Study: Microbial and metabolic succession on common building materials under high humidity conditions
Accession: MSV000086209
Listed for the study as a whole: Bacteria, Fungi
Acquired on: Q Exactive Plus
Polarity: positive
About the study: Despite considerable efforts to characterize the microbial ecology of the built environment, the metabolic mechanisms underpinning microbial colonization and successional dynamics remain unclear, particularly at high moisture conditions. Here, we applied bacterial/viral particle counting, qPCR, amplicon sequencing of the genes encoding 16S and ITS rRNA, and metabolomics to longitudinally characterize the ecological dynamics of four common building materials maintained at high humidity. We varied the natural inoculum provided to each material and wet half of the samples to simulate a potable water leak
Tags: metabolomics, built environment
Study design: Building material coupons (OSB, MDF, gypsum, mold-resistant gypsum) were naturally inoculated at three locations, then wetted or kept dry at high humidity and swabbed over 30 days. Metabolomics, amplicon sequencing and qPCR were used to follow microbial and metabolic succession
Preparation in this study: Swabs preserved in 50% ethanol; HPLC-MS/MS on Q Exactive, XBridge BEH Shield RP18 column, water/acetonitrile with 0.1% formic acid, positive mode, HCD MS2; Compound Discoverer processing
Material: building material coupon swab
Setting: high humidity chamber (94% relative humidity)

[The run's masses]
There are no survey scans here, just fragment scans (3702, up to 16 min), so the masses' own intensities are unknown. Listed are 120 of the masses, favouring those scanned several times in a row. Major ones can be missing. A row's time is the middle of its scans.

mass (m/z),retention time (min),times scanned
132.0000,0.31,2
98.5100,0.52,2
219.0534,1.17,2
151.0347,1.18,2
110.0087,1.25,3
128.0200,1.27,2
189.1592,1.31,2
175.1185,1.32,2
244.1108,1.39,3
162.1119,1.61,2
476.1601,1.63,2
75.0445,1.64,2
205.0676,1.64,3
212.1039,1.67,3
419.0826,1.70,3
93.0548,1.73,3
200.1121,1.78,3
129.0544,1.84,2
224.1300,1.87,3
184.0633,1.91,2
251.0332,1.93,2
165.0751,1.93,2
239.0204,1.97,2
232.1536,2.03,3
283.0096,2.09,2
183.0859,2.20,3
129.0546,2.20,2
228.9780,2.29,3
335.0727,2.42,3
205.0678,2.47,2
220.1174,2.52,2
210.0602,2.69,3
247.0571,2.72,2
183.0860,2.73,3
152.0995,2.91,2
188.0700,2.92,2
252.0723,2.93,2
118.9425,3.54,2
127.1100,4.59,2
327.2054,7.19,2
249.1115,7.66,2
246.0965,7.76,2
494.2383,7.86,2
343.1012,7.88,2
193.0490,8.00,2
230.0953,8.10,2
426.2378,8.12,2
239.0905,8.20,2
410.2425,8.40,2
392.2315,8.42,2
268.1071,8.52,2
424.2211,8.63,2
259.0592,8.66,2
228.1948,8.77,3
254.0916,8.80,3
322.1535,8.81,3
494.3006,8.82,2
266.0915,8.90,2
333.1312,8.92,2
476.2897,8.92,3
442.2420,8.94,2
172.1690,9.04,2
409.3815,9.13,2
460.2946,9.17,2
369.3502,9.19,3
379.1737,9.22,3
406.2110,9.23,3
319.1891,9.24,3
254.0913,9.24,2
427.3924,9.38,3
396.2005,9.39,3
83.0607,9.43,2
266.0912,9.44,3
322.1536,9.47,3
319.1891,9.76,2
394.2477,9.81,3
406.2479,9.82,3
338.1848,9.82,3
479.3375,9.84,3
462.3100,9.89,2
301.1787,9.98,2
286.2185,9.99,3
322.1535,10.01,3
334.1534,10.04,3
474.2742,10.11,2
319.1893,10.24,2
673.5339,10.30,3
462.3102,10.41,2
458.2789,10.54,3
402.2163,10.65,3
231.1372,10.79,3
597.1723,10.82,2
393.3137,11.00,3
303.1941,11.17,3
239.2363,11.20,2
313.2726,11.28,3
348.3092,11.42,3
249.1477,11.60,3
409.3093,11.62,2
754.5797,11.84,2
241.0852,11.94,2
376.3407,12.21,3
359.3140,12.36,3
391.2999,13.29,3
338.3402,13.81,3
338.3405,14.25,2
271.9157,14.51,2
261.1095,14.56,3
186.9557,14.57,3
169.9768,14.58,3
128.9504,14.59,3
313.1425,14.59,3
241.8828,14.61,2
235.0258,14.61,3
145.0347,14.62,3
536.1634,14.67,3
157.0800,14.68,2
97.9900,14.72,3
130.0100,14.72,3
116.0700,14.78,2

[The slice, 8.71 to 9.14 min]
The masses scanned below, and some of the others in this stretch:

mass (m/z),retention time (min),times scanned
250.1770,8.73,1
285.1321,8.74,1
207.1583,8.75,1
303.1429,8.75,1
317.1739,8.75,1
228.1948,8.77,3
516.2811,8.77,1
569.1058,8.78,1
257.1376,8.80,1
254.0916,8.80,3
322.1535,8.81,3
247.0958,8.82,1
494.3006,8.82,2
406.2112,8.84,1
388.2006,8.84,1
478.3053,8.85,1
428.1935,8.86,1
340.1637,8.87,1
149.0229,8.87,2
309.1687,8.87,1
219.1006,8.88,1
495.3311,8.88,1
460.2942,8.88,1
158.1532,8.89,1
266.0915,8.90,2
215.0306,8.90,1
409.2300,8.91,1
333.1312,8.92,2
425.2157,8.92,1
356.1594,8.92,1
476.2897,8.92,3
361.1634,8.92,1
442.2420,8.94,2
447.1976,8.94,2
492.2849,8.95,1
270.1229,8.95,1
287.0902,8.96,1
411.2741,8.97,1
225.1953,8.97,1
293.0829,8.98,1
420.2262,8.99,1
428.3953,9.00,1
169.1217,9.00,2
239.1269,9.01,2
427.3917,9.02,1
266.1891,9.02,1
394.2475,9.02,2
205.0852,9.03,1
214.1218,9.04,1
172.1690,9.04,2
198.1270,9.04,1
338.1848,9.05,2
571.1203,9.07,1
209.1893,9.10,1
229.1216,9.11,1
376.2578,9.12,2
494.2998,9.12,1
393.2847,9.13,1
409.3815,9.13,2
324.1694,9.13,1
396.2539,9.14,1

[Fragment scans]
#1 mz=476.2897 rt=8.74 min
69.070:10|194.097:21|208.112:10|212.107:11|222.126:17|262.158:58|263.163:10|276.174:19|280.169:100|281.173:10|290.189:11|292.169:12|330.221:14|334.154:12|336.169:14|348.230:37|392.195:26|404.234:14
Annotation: C29H38N3O3+; most likely C29H37N3O3 as [M+H]+. No structure assigned. (p = 0.93).
Annotated peaks: 404.234: C25H30N3O2+ loss of C4H8O; 392.195: C23H26N3O3+ loss of C6H12; 348.230: C24H30NO+; 336.169: C20H22N3O2+; 334.154: C20H20N3O2+; 330.221: C24H28N+; 292.169: C20H22NO+; 290.189: C21H24N+; 280.169: C19H22NO+; 276.174: C20H22N+; 262.158: C19H20N+; 222.126: C16H16N+; 212.107: C14H14NO+; 208.112: C15H14N+; 194.097: C14H12N+; 69.070: C5H9+

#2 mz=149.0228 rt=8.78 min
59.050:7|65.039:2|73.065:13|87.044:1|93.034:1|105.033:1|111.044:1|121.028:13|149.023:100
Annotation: Composition C8H5O3+; not identified further.

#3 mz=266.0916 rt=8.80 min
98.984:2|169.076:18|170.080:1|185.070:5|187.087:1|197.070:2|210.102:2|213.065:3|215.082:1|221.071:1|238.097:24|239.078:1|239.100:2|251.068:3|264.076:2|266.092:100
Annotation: Composition C15H12N3O2+; not identified further. Possibly formed in the source. (p = 0.97).
Annotated peaks: 266.092: C15H12N3O2+ (precursor); 251.068: C14H9N3O2+•; 238.097: C14H12N3O+ loss of CO; 213.065: C12H9N2O2+ loss of C3H3N; 210.102: C13H12N3+ loss of C2O2; 197.070: C12H9N2O+ loss of C3H3NO; 185.070: C11H9N2O+ loss of C4H3NO; 169.076: C11H9N2+ loss of C4H3NO2

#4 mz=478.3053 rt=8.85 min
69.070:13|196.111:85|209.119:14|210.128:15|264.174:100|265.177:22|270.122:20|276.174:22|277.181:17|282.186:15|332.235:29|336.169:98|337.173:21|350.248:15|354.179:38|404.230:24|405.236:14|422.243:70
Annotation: Tentatively 29-hydroxyechinulin, C=CC(C)(C)c1[nH]c2c(CC=C(C)CO)cc(CC=C(C)C)cc2c1CC1NC(=O)C(C)NC1=O or a related isomer (C29H39N3O3, [M+H]+). (p = 0.51).
Annotated peaks: 422.243: C25H32N3O3+ loss of C4H8; 354.179: C20H24N3O3+; 350.248: C24H32NO+; 336.169: C20H22N3O2+; 282.186: C19H24NO+; 277.181: C20H23N+•; 276.174: C20H22N+; 270.122: C15H16N3O2+; 264.174: C19H22N+; 210.128: C15H16N+; 209.119: C15H15N+•; 196.111: C14H14N+; 69.070: C5H9+

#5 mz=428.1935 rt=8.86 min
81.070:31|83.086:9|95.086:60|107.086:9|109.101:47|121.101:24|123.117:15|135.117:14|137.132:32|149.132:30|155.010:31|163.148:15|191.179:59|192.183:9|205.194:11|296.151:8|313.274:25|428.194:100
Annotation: C24H27N3NaO3+; most likely C24H27N3O3 as [M+Na]+. No structure assigned. (p = 0.92). Class: Indoles and derivatives. This ion alone may not settle the call.
Annotated peaks: 428.194: C24H27N3NaO3+ (precursor); 191.179: C14H23+; 163.148: C12H19+; 149.132: C11H17+; 137.132: C10H17+; 135.117: C10H15+; 123.117: C9H15+; 121.101: C9H13+; 109.101: C8H13+; 107.086: C8H11+; 95.086: C7H11+; 83.086: C6H11+; 81.070: C6H9+

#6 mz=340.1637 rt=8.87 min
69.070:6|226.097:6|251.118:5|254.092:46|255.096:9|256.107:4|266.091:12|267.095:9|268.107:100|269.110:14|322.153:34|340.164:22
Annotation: Ion formula probably C19H22N3O3+. (p = 0.83).
Annotated peaks: 340.164: C19H22N3O3+ (precursor); 322.153: C19H20N3O2+ loss of H2O; 268.107: C15H14N3O2+ loss of C4H8O; 266.091: C15H12N3O2+ loss of C4H10O; 256.107: C14H14N3O2+ loss of C5H8O; 254.092: C14H12N3O2+ loss of C5H10O; 251.118: C16H15N2O+ loss of C3H7NO2; 226.097: C13H12N3O+; 69.070: C5H9+

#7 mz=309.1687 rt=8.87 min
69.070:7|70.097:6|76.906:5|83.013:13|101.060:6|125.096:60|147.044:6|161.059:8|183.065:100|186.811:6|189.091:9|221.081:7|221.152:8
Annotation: C17H25O5+; most likely C17H24O5 as [M+H]+. No structure assigned. (p = 0.90).
Annotated peaks: 221.152: C14H21O2+ loss of C3H4O3; 221.081: C12H13O4+ loss of C5H12O; 189.091: C12H13O2+; 183.065: C9H11O4+; 161.059: C10H9O2+; 147.044: C9H7O2+; 125.096: C8H13O+; 101.060: C5H9O2+; 83.013: C4H3O2+; 69.070: C5H9+
Ranked candidates for C17H24O5 [M+H]+: Neovasinin, CCC(C)C=C(C)C1OCc2c(oc(=O)c(C)c2O)C1(C)O: 25%; Penpolonin E, CCC(C)C(O)C(C)=CC1(C)OCc2c1oc(=O)c(C)c2O: 9%; something else: 66%

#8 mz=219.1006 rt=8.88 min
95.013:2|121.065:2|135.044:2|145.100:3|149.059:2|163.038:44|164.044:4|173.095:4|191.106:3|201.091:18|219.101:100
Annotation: Composition C13H15O3+; not identified further. (p = 1.00).
Annotated peaks: 219.101: C13H15O3+ (precursor); 201.091: C13H13O2+ loss of H2O; 191.106: C12H15O2+ loss of CO; 173.095: C12H13O+ loss of CH2O2; 163.038: C9H7O3+ loss of C4H8; 145.100: C11H13+ loss of C2H2O3

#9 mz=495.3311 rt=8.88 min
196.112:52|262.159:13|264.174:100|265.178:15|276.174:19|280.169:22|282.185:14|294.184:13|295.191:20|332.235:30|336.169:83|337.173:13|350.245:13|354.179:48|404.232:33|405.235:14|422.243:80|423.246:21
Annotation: Appears at about the same time as scan 4, and the two masses fit one molecule, C29H39N3O3, as [M+H]+ there and [M+NH4]+ here. So this ion is probably C29H43N4O3+.
Annotated peaks: 422.243: C25H32N3O3+ loss of C4H11N; 404.232: C27H32O3+•; 354.179: C20H24N3O3+; 350.245: C19H32N3O3+; 336.169: C20H22N3O2+; 295.191: C18H23N4+; 282.185: C19H24NO+; 280.169: C19H22NO+; 276.174: C20H22N+; 264.174: C19H22N+; 262.159: C19H20N+; 196.112: C14H14N+

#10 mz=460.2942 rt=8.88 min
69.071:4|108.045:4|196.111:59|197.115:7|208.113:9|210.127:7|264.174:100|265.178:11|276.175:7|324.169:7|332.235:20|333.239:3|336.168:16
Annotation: Elutes with scan 4, and together they fit one molecule, C29H39N3O3, as [M+H]+ there and [M+H-H2O]+ here. So this ion is probably C29H38N3O2+.
Annotated peaks: 332.235: C24H30N+; 324.169: C19H22N3O2+; 276.175: C20H22N+; 264.174: C19H22N+; 210.127: C15H16N+; 208.113: C15H14N+; 196.111: C14H14N+

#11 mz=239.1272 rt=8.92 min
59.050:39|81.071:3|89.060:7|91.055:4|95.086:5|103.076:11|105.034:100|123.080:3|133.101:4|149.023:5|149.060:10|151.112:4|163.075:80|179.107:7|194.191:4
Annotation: Composition C13H19O4+; not identified further. (p = 1.00).
Annotated peaks: 179.107: C11H15O2+ loss of C2H4O2; 163.075: C10H11O2+ loss of C3H8O2; 149.060: C9H9O2+ loss of C4H10O2; 105.034: C7H5O+; 103.076: C5H11O2+; 95.086: C7H11+; 89.060: C4H9O2+; 59.050: C3H7O+

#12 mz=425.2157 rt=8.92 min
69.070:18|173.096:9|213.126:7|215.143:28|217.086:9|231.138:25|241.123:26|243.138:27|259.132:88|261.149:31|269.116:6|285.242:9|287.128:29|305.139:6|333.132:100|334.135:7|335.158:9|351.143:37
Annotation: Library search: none. No formula scored well. By mass alone: 69.070 C5H9+.

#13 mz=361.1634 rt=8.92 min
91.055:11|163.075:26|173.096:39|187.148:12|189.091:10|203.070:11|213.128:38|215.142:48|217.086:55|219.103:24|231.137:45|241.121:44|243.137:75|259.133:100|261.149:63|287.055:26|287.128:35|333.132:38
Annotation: C20H25O6+; most likely C20H24O6 as [M+H]+. No structure assigned. (p = 0.84).
Annotated peaks: 333.132: C18H21O6+ loss of C2H4; 287.128: C17H19O4+ loss of C3H6O2; 261.149: C16H21O3+; 259.133: C16H19O3+; 243.137: C16H19O2+; 241.121: C16H17O2+; 231.137: C15H19O2+; 219.103: C13H15O3+; 217.086: C13H13O3+; 215.142: C15H19O+; 213.128: C15H17O+; 203.070: C12H11O3+; 189.091: C12H13O2+; 187.148: C14H19+; 173.096: C12H13O+; 163.075: C10H11O2+; 91.055: C7H7+

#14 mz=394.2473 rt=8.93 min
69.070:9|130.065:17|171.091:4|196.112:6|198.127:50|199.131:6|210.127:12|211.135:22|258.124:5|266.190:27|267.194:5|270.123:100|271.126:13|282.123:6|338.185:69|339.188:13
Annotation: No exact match. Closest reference: echinulin, C=CC(C)(C)c1[nH]c2c(CC=C(C)C)cc(CC=C(C)C)cc2c1CC1NC(=O)C(C)NC1=O ([M+H]+ 462.3115), shifted by -68.0626 (-C5H8). (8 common, 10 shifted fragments) Formula C24H31N3O2, [M+H]+. Likely change: a prenyl unit removed. Treat the relationship as a lead only.
Annotated peaks: 338.185: C20H24N3O2+ loss of C4H8; 282.123: C16H16N3O2+; 270.123: C15H16N3O2+; 266.190: C19H24N+; 258.124: C14H16N3O2+; 211.135: C15H17N+•; 210.127: C15H16N+; 198.127: C14H16N+; 196.112: C14H14N+; 171.091: C11H11N2+; 130.065: C9H8N+

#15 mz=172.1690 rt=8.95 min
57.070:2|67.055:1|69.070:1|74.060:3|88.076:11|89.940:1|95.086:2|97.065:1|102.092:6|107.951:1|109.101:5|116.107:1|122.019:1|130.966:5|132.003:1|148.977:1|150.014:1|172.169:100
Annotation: C10H22NO+; most likely C10H21NO as [M+H]+. No structure assigned. (p = 0.95).
Annotated peaks: 172.169: C10H22NO+ (precursor); 116.107: C6H14NO+ loss of C4H8; 109.101: C8H13+; 102.092: C5H12NO+ loss of C5H10; 95.086: C7H11+; 88.076: C4H10NO+ loss of C6H12; 74.060: C3H8NO+ loss of C7H14; 69.070: C5H9+; 67.055: C5H7+; 57.070: C4H9+
Ranked candidates for C10H21NO [M+H]+: Decanamide, CCCCCCCCCC(N)=O: 19%; N,N-Dimethyloctanamide, CCCCCCCC(=O)N(C)C: 8%; something else: 73%

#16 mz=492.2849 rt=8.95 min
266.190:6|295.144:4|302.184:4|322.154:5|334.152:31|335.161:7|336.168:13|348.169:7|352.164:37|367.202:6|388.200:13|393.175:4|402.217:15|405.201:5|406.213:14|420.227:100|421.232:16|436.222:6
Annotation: C29H38N3O4+; most likely C29H37N3O4 as [M+H]+. No structure assigned. This scan alone may not settle the call. (p = 0.85).
Annotated peaks: 436.222: C25H30N3O4+ loss of C4H8; 420.227: C25H30N3O3+ loss of C4H8O; 406.213: C24H28N3O3+ loss of C5H10O; 402.217: C25H28N3O2+ loss of C4H10O2; 388.200: C24H26N3O2+; 367.202: C22H27N2O3+; 352.164: C20H22N3O3+; 348.169: C21H22N3O2+; 322.154: C19H20N3O2+; 266.190: C19H24N+

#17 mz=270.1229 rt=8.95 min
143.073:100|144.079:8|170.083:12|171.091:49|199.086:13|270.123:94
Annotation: Composition C15H16N3O2+; not identified further. (p = 0.99).
Annotated peaks: 270.123: C15H16N3O2+ (precursor); 199.086: C12H11N2O+ loss of C3H5NO; 171.091: C11H11N2+ loss of C4H5NO2; 170.083: C11H10N2+•; 143.073: C10H9N+•

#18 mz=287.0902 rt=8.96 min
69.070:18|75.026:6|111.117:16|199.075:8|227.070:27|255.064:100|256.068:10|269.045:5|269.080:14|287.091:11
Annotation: Composition C16H15O5+; not identified further. (p = 1.00).
Annotated peaks: 287.091: C16H15O5+ (precursor); 269.080: C16H13O4+ loss of H2O; 255.064: C15H11O4+ loss of CH4O; 227.070: C14H11O3+ loss of C2H4O2; 199.075: C13H11O2+ loss of C3H4O3; 69.070: C5H9+

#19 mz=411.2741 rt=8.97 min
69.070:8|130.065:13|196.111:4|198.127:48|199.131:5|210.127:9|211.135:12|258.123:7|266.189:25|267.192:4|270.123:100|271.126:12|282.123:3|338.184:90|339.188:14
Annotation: Appears at about the same time as scan 14, and the two masses fit one molecule, C24H31N3O2, as [M+H]+ there and [M+NH4]+ here. That would make the ion C24H35N4O2+.
Annotated peaks: 338.184: C20H24N3O2+ loss of C4H11N; 270.123: C15H16N3O2+; 266.189: C19H24N+; 258.123: C14H16N3O2+; 211.135: C15H17N+•; 210.127: C15H16N+; 198.127: C14H16N+; 130.065: C9H8N+; 69.070: C5H9+

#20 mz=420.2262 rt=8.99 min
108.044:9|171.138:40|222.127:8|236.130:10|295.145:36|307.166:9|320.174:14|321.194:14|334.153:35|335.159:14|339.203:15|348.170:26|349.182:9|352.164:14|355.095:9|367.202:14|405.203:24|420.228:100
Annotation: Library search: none. No formula scored well. Losses from the precursor: C5H8 to 352.164.

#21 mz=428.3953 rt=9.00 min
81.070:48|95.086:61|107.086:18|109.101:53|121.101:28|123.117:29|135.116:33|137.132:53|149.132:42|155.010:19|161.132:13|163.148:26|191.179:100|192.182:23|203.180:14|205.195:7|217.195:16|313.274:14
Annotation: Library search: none. No formula scored well. By mass alone: 163.148 C12H19+, 161.132 C12H17+, 149.132 C11H17+, 137.132 C10H17+, 135.116 C10H15+, 123.117 C9H15+, 121.101 C9H13+, 109.101 C8H13+, 107.086 C8H11+, 95.086 C7H11+, 81.070 C6H9+.

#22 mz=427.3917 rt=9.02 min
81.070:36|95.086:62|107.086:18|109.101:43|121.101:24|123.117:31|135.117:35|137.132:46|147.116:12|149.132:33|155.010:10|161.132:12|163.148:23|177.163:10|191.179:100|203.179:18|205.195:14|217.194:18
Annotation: C30H51O+; most likely C30H50O as [M+H]+. No structure assigned. (p = 0.94). Class: Prenol lipids.
Annotated peaks: 217.194: C16H25+; 205.195: C15H25+; 203.179: C15H23+; 191.179: C14H23+; 177.163: C13H21+; 163.148: C12H19+; 161.132: C12H17+; 149.132: C11H17+; 147.116: C11H15+; 137.132: C10H17+; 135.117: C10H15+; 123.117: C9H15+; 121.101: C9H13+; 109.101: C8H13+; 107.086: C8H11+; 95.086: C7H11+; 81.070: C6H9+
Ranked candidates for C30H50O [M+H]+: Friedelin, CC1C(=O)CCC2C1(C)CCC1C2(C)CCC2(C)C3CC(C)(C)CCC3(C)CCC12C: 48%; Germanicol, CC1(C)C=C2C3CCC4C5(C)CCC(O)C(C)(C)C5CCC4(C)C3(C)CCC2(C)CC1: 8%; CC1C(=O)CCC2C1(C)CCC1(C)C3(C)CCC4(C)CCC(C)(C)CC4C3CCC21C: 5%; CC1CC(C)(C)CC2C1CCC1(C)C3CCC4(C)C(C)C(=O)CCC4C3(C)CCC21C: 3%; something else: 36%

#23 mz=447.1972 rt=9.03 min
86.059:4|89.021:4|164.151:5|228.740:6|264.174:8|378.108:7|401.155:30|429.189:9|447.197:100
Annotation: Ion formula probably C22H32NaO8+. (p = 0.77).
Annotated peaks: 447.197: C22H32NaO8+ (precursor); 429.189: C22H30NaO7+ loss of H2O; 401.155: C20H26NaO7+ loss of C2H6O

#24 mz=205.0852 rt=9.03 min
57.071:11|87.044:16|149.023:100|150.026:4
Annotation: Composition C12H13O3+; not identified further. (p = 1.00).
Annotated peaks: 149.023: C8H5O3+ loss of C4H8; 87.044: C4H7O2+; 57.071: C4H9+

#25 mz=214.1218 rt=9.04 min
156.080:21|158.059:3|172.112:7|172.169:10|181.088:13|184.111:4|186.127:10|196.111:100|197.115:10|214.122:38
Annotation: C14H16NO+; most likely C14H15NO as [M+H]+. No structure assigned. (p = 0.90).
Annotated peaks: 214.122: C14H16NO+ (precursor); 196.111: C14H14N+ loss of H2O; 186.127: C13H16N+ loss of CO; 181.088: C13H11N+•; 172.112: C12H14N+ loss of C2H2O; 156.080: C11H10N+ loss of C3H6O
Ranked candidates for C14H15NO [M+H]+: [6-[(1E)-3-methylbuta-1,3-dienyl]-1H-indol-3-yl]methanol, C=C(C)C=Cc1ccc2c(CO)c[nH]c2c1: 10%; something else: 90%

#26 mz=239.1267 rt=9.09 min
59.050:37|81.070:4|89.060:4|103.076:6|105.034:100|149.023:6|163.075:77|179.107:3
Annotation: C13H19O4+; most likely C13H18O4 as [M+H]+. No structure assigned. (p = 0.98).
Annotated peaks: 163.075: C10H11O2+ loss of C3H8O2; 105.034: C7H5O+; 103.076: C5H11O2+; 59.050: C3H7O+
Ranked candidates for C13H18O4 [M+H]+: 2-[2-(2-methoxyethoxy)ethoxy]-1-phenylethanone, COCCOCCOCC(=O)c1ccccc1: 14%; 1-(2-hydroxypropoxy)propan-2-yl benzoate, CC(O)COCC(C)OC(=O)c1ccccc1: 9%; something else: 77%

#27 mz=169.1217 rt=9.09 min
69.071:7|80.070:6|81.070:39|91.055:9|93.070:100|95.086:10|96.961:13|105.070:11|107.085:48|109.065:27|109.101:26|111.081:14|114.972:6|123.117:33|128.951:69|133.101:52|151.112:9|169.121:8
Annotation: C10H17O2+; most likely C10H16O2 as [M+H]+. No structure assigned. (p = 0.96).
Annotated peaks: 169.121: C10H17O2+ (precursor); 151.112: C10H15O+ loss of H2O; 133.101: C10H13+ loss of 2 H2O; 123.117: C9H15+ loss of CH2O2; 111.081: C7H11O+ loss of C3H6O; 109.101: C8H13+ loss of C2H4O2; 109.065: C7H9O+ loss of C3H8O; 107.085: C8H11+ loss of C2H6O2; 105.070: C8H9+; 95.086: C7H11+ loss of C3H6O2; 93.070: C7H9+ loss of C3H8O2; 91.055: C7H7+; 81.070: C6H9+ loss of C4H8O2; 69.071: C5H9+

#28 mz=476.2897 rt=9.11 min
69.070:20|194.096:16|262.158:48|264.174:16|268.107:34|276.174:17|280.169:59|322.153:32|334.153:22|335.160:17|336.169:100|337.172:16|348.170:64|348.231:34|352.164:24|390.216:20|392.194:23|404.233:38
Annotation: C29H38N3O3+; most likely C29H37N3O3 as [M+H]+. No structure assigned. (p = 0.97).
Annotated peaks: 404.233: C25H30N3O2+ loss of C4H8O; 390.216: C24H28N3O2+ loss of C5H10O; 352.164: C20H22N3O3+; 348.231: C24H30NO+; 348.170: C21H22N3O2+; 336.169: C20H22N3O2+; 322.153: C19H20N3O2+; 280.169: C19H22NO+; 276.174: C20H22N+; 268.107: C15H14N3O2+; 264.174: C19H22N+; 262.158: C19H20N+; 194.096: C14H12N+; 69.070: C5H9+

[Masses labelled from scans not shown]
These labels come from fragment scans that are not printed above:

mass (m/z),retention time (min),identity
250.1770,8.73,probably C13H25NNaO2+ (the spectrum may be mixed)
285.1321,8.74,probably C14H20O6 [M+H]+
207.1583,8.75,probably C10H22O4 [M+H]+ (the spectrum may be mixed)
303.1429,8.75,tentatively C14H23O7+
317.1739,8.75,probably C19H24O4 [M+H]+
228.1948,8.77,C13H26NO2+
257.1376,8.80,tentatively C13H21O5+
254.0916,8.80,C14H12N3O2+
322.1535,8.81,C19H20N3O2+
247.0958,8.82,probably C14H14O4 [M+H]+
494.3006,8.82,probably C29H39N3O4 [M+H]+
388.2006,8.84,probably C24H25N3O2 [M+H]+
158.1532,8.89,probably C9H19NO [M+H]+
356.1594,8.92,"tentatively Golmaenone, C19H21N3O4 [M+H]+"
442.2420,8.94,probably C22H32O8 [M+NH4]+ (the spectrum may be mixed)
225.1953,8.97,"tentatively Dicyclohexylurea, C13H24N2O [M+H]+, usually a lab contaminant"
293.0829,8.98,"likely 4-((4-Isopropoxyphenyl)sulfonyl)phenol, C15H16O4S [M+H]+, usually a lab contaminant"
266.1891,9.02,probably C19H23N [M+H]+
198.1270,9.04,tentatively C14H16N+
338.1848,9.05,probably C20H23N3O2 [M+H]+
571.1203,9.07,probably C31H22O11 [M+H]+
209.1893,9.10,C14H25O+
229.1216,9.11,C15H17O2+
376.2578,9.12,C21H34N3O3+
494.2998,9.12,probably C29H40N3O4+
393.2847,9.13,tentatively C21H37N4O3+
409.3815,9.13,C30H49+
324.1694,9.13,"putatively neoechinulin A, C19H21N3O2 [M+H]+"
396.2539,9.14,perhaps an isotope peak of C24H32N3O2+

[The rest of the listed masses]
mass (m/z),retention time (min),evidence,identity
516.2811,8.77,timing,probably [M+Na]+ of the molecule that gives 494.3006 (C29H39N3O4)
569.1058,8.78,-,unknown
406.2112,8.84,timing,probably [M+H]+ of the molecule that gives 428.1935 (C24H27N3O3)
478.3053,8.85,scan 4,"tentatively 29-hydroxyechinulin or an isomer, C29H39N3O3 [M+H]+"
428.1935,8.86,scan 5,probably C24H27N3O3 [M+Na]+
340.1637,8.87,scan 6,tentatively C19H22N3O3+
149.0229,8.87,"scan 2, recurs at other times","probably C8H5O3+ (perhaps background, or a peak's tail)"
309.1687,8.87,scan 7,probably C17H24O5 [M+H]+
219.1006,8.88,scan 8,C13H15O3+
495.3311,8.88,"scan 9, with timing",probably [M+NH4]+ of the molecule that gives 478.3053 (tentatively 29-hydroxyechinulin or an isomer)
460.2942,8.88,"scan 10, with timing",probably [M+H-H2O]+ of the molecule that gives 478.3053 (tentatively 29-hydroxyechinulin or an isomer)
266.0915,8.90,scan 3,C15H12N3O2+
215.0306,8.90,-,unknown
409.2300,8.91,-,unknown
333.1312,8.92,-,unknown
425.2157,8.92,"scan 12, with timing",probably [M+H]+ of the molecule that gives 442.2420 (C22H32O8)
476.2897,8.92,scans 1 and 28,probably C29H37N3O3 [M+H]+
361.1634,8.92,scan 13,probably C20H24O6 [M+H]+
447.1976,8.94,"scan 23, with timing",probably [M+Na]+ of the molecule that gives 442.2420 (C22H32O8)
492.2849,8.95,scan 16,probably C29H37N3O4 [M+H]+
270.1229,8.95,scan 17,C15H16N3O2+
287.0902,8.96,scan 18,C16H15O5+
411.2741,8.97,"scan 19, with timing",probably [M+NH4]+ of the molecule that gives 394.2475 (C24H31N3O2)
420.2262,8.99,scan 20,unknown
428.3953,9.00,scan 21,unknown
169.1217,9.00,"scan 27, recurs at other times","probably C10H16O2 [M+H]+ (perhaps background, or a peak's tail)"
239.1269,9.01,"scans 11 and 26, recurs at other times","probably C13H18O4 [M+H]+ (perhaps background, or a peak's tail)"
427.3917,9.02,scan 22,probably C30H50O [M+H]+
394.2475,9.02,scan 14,probably C24H31N3O2 [M+H]+
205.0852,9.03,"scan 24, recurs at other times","C12H13O3+ (perhaps background, or a peak's tail)"
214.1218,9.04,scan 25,probably C14H15NO [M+H]+
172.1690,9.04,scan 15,probably C10H21NO [M+H]+

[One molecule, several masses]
- At 8.82 min, 2 masses probably come from one molecule, C29H39N3O4: 494.3006 [M+H]+ and 516.2811 [M+Na]+.
- At 8.85 min, 3 masses probably come from one molecule, tentatively 29-hydroxyechinulin or an isomer (C29H39N3O3): 478.3053 [M+H]+, 495.3311 [M+NH4]+ and 460.2942 [M+H-H2O]+.
- At 8.86 min, 2 masses probably come from one molecule, C24H27N3O3: 428.1935 [M+Na]+ and 406.2112 [M+H]+.
- At 8.94 min, 3 masses probably come from one molecule, C22H32O8: 442.2420 [M+NH4]+, 425.2157 [M+H]+ and 447.1976 [M+Na]+.
- At 9.02 min, 2 masses probably come from one molecule, C24H31N3O2: 394.2475 [M+H]+ and 411.2741 [M+NH4]+.